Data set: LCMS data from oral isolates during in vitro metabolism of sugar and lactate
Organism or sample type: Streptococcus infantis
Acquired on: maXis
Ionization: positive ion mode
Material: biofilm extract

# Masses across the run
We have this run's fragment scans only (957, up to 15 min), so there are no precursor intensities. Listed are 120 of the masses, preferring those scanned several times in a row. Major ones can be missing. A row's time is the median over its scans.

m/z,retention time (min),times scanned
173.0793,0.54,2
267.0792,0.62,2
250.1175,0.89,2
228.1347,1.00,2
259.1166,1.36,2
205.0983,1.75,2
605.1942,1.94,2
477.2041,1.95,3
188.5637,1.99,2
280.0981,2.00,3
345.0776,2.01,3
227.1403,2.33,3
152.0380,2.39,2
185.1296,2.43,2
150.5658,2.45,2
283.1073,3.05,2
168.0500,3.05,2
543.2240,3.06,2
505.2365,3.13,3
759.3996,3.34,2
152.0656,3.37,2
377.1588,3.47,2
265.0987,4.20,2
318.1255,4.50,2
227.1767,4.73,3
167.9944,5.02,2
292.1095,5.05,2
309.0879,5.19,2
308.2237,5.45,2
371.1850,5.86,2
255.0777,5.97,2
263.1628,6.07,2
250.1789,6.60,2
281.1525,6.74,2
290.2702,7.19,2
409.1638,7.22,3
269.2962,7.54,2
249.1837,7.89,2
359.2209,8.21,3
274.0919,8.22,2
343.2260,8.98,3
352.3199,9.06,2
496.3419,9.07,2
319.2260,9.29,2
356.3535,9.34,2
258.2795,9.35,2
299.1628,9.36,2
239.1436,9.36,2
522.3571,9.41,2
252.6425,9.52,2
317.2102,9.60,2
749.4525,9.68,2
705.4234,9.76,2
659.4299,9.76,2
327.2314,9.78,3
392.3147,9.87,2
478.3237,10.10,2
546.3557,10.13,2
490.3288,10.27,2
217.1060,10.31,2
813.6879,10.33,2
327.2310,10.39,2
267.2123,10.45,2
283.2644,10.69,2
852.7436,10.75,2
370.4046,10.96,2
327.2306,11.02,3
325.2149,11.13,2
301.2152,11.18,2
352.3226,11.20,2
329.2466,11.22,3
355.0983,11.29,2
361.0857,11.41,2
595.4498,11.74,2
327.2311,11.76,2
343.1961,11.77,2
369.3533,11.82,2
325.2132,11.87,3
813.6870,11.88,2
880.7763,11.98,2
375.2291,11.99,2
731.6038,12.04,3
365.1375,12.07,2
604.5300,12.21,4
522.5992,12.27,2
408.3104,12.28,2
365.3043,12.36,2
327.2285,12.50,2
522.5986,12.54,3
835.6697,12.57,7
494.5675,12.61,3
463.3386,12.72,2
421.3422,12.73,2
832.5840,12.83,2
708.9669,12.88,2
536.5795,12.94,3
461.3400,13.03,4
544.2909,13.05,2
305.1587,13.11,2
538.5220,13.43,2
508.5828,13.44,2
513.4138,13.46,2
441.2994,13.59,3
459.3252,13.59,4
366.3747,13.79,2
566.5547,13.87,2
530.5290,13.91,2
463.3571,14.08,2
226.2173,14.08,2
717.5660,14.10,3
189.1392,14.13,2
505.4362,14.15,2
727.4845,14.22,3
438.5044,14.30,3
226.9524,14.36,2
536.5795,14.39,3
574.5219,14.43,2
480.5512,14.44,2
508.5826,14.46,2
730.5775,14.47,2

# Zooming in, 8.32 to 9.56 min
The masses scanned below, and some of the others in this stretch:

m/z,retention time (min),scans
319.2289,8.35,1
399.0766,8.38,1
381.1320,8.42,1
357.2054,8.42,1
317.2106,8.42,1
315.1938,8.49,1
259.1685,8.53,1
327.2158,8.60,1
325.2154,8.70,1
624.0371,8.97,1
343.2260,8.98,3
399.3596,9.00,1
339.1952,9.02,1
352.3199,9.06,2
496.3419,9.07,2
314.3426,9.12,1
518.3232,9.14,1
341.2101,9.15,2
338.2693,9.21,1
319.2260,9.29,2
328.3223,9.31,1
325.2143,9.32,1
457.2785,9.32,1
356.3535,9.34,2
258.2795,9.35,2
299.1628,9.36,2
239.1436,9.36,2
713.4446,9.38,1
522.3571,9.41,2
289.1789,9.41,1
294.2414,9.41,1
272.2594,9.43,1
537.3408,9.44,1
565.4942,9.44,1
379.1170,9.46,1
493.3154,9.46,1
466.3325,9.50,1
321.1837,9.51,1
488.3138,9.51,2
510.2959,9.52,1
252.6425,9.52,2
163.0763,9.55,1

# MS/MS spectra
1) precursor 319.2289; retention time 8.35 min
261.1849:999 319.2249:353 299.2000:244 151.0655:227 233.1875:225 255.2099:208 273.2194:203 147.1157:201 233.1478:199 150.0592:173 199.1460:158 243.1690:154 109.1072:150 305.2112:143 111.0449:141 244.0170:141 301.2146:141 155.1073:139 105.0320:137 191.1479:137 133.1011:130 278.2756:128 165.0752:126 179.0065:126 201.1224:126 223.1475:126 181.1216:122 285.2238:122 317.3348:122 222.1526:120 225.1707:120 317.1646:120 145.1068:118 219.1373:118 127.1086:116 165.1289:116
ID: Composition C20H31O3+; not identified further.

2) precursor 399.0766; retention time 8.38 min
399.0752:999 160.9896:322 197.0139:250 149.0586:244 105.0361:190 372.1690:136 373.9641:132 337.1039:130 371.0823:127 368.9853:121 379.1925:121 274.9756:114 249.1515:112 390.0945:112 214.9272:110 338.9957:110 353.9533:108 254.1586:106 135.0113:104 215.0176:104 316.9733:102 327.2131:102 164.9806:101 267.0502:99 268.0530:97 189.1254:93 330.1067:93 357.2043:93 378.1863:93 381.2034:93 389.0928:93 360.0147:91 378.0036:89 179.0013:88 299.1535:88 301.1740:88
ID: Neutral losses: CO to 371.0823.

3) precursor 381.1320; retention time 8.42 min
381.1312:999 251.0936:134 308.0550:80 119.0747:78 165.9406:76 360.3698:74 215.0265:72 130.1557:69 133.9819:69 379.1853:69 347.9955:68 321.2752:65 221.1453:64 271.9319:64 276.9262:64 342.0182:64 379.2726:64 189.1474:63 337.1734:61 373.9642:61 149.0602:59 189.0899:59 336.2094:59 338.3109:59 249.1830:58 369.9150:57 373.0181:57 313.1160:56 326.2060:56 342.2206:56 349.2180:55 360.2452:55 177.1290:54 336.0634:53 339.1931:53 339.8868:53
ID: Tentative composition C20H22NaO6+.

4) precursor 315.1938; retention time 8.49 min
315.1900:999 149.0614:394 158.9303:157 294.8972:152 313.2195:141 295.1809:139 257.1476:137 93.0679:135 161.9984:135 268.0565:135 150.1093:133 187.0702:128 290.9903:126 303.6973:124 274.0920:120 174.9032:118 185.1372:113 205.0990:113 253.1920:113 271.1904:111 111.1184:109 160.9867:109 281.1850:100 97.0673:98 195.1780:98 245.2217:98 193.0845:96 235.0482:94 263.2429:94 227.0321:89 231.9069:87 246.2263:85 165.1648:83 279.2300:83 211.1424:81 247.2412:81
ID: Small ions: 165.1648 C12H21+, 111.1184 C8H15+.

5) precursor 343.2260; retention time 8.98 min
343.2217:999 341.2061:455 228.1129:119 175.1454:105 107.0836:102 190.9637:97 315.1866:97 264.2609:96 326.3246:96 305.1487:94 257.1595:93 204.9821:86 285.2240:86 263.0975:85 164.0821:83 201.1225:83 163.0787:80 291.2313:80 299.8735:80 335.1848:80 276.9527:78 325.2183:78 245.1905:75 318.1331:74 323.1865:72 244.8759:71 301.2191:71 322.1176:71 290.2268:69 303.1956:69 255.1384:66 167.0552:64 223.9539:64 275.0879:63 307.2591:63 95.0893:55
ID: Tentative composition C20H32NaO3+. This ion alone may not settle the call.

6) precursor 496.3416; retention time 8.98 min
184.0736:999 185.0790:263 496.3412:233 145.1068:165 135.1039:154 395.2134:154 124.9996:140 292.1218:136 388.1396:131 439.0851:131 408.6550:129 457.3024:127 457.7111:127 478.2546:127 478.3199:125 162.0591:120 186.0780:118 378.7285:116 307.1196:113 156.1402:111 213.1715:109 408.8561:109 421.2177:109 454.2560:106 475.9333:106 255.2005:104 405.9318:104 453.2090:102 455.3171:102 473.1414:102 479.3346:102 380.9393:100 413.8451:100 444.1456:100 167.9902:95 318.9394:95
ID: Tentative composition C24H51NO7P+. Much of the strong signal is not assigned to this ion.

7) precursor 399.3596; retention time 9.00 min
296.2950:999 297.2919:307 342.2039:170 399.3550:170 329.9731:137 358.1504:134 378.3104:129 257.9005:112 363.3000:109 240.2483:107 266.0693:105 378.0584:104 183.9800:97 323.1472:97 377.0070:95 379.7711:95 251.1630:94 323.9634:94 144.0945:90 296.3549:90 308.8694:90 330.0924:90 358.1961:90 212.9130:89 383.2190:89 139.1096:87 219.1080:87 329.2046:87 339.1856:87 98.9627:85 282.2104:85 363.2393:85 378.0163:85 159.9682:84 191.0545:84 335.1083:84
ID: Tentative composition C23H47N2O3+. Estimated probability 0.65.
Annotated peaks:
  139.1096 C9H15O+
  296.2950 C19H38NO+
  297.2919 C18H37N2O+
  399.3550 C23H47N2O3+ precursor
Structure candidates for C23H46N2O3 [M+H]+, most likely first:
  pendecamaine, CCCCCCCCCCCCCCCC(=O)NCCC[N+](C)(C)CC(=O)[O-] 50%
  something else 50%

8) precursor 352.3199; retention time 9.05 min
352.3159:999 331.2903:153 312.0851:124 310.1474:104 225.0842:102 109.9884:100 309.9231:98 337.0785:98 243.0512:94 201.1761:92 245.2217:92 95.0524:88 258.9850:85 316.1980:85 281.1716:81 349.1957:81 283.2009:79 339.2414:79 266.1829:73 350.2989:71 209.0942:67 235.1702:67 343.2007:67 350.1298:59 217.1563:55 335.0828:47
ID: Tentative composition C20H43NNaO2+. This ion alone may not settle the call.

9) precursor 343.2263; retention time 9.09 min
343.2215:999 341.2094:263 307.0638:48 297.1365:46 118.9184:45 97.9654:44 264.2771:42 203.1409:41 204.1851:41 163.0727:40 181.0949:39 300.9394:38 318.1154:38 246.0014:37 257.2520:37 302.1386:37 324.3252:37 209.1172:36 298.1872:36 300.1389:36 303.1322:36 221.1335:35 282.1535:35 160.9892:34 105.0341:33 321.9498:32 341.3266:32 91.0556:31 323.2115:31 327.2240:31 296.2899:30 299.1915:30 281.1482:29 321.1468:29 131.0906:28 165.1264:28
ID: Tentative composition C20H32NaO3+. A better scan would help confirm this.

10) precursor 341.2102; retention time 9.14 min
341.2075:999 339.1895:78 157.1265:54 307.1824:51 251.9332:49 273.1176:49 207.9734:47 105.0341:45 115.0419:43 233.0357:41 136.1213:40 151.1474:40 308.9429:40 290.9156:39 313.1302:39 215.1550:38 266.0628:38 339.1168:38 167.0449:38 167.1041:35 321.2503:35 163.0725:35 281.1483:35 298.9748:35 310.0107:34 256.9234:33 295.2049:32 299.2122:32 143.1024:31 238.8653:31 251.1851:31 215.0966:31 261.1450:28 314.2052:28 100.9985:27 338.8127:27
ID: Tentative composition C22H29O3+. A better scan would help confirm this.

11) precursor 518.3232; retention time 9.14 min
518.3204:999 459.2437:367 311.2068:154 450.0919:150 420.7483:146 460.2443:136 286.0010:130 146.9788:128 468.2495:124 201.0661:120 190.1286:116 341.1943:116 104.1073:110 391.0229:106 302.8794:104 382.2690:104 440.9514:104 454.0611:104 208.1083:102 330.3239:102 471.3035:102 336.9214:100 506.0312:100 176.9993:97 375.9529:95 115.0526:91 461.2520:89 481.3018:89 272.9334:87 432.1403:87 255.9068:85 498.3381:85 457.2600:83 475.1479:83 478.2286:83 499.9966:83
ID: A weak lead: LPC 16:0, C24H50NO7P, [M+Na]+.

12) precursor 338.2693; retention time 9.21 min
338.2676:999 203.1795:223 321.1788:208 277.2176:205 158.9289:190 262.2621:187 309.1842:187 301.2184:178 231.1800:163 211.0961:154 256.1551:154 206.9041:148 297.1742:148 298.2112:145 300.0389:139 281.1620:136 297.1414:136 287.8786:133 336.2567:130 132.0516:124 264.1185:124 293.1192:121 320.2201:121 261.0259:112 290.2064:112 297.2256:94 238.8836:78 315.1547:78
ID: Tentative composition C20H36NO3+. This ion alone may not settle the call.

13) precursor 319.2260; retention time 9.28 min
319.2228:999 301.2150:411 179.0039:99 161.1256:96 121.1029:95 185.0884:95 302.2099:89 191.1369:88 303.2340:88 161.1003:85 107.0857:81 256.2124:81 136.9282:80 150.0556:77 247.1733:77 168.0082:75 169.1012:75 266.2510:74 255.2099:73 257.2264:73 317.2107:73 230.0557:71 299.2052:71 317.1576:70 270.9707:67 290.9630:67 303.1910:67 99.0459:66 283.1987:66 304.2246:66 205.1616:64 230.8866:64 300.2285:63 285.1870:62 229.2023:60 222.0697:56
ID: Tentative composition C20H31O3+.

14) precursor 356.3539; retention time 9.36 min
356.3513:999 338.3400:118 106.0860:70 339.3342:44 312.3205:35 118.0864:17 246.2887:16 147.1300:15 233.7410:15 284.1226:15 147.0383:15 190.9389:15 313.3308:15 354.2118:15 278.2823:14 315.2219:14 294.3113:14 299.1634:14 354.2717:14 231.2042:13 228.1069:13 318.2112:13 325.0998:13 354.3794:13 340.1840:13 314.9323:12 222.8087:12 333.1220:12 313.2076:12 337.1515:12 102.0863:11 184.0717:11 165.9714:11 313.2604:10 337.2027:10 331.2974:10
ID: C22H46NO2+; most likely C22H45NO2 as [M+H]+. No structure assigned.

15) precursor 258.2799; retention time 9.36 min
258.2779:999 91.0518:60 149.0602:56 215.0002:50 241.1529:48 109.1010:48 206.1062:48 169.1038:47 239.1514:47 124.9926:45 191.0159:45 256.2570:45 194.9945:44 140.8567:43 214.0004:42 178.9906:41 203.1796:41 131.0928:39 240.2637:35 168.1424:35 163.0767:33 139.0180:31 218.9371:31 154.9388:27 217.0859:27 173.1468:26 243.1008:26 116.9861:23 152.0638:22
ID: Tentative composition C16H36NO+. A better scan would help confirm this.

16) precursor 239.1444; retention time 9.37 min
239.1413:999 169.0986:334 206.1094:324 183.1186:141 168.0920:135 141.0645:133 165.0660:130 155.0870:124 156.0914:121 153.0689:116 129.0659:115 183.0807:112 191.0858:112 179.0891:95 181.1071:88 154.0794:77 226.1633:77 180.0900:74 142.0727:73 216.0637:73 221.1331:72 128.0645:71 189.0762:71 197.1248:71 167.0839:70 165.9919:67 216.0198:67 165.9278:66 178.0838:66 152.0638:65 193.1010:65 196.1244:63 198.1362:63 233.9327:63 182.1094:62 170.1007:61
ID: Tentative composition C17H19O+.

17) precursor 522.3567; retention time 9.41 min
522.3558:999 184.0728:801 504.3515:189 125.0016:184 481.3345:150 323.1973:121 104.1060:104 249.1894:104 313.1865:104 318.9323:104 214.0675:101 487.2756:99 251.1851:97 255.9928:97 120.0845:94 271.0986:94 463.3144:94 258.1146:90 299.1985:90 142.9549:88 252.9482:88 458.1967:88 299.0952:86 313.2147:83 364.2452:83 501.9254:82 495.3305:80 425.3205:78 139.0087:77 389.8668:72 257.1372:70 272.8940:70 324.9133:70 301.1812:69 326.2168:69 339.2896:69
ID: lysophosphatidylcholine; LPC 18:1; C26H52NO7P; [M+H]+.
Annotated peaks:
  104.1060 C5H14NO+
  184.0728 C5H15NO4P+
  299.1985 C13H32O5P+
  313.2147 C14H34O5P+
  323.1973 C15H32O5P+
  339.2896 C21H39O3+
  463.3144 C24H48O6P+
  522.3558 C26H53NO7P+ precursor

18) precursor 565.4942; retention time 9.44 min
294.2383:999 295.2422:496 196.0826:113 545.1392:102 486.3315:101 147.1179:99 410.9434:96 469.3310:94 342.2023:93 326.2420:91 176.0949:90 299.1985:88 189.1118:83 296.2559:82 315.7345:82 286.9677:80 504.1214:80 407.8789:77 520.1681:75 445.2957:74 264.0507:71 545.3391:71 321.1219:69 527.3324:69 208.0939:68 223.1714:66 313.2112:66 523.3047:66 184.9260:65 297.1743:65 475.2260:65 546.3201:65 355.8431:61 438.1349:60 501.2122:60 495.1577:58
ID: Tentative composition C32H66N2NaO4+. This ion alone may not settle the call. Estimated probability 0.72.
Annotated peaks:
  147.1179 C11H15+
  189.1118 C9H17O4+
  223.1714 C14H23O2+
  294.2383 C16H33NNaO2+
  297.1743 C13H26N2NaO4+
  313.2112 C14H30N2NaO4+

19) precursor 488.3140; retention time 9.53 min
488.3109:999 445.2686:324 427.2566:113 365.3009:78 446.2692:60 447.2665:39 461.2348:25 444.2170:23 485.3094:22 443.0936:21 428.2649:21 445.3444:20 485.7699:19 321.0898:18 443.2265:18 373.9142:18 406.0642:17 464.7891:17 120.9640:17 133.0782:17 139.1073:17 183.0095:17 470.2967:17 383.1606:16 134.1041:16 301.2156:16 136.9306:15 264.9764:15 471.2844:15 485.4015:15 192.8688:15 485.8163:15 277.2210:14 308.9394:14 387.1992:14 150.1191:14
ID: Probably LPE O-18:1, C23H48NO6P, as [M+Na]+. Estimated probability 0.72.
Annotated peaks:
  139.1073 C7H16NaO+
  301.2156 C20H29O2+
  365.3009 C21H42NaO3+
  427.2566 C21H41NaO5P+
  445.2686 C21H43NaO6P+
  470.2967 C23H46NNaO5P+
  471.2844 C23H45NaO6P+
  488.3109 C23H48NNaO6P+ precursor

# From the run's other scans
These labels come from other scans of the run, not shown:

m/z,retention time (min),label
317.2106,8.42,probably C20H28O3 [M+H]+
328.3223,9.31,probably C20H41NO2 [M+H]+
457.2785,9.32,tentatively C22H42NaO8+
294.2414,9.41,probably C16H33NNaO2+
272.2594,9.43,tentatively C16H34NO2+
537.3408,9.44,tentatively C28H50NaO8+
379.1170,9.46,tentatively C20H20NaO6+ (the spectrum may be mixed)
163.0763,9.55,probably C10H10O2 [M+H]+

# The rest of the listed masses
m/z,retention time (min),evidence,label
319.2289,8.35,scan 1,probably C20H31O3+
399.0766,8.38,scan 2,unassigned
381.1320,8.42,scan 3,tentatively C20H22NaO6+
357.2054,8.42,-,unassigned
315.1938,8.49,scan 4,unassigned
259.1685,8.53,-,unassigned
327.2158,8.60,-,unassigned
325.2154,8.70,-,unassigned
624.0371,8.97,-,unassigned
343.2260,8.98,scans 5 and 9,tentatively C20H32NaO3+
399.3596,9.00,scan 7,tentatively C23H47N2O3+
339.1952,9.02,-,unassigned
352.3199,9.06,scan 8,tentatively C20H43NNaO2+
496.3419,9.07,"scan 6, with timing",probably [M+H]+ of the molecule that gives 518.3232 (tentatively LPC 16:0)
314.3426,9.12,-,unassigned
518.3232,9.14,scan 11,"tentatively LPC 16:0, C24H50NO7P [M+Na]+"
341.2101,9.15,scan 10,tentatively C22H29O3+
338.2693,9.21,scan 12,tentatively C20H36NO3+
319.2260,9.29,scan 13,tentatively C20H31O3+
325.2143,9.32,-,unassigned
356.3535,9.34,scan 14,probably C22H45NO2 [M+H]+
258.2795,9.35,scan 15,tentatively C16H36NO+
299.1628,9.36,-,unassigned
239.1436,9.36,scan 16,tentatively C17H19O+
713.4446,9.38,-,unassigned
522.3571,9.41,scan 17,"LPC 18:1, C26H52NO7P [M+H]+"
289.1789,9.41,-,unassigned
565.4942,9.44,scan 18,tentatively C32H66N2NaO4+
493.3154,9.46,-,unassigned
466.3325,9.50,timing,probably [M+H]+ of the molecule that gives 488.3138 (likely LPE O-18:1)
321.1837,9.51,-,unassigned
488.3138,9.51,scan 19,"likely LPE O-18:1, C23H48NO6P [M+Na]+"
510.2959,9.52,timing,probably [M+2Na-H]+ of the molecule that gives 488.3138 (likely LPE O-18:1)
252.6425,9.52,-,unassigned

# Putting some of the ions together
- At 9.14 min, 2 masses probably come from one molecule, tentatively LPC 16:0 (C24H50NO7P): 518.3232 [M+Na]+ and 496.3419 [M+H]+.
- At 9.51 min, 3 masses probably come from one molecule, likely LPE O-18:1 (C23H48NO6P): 488.3138 [M+Na]+, 466.3325 [M+H]+ and 510.2959 [M+2Na-H]+.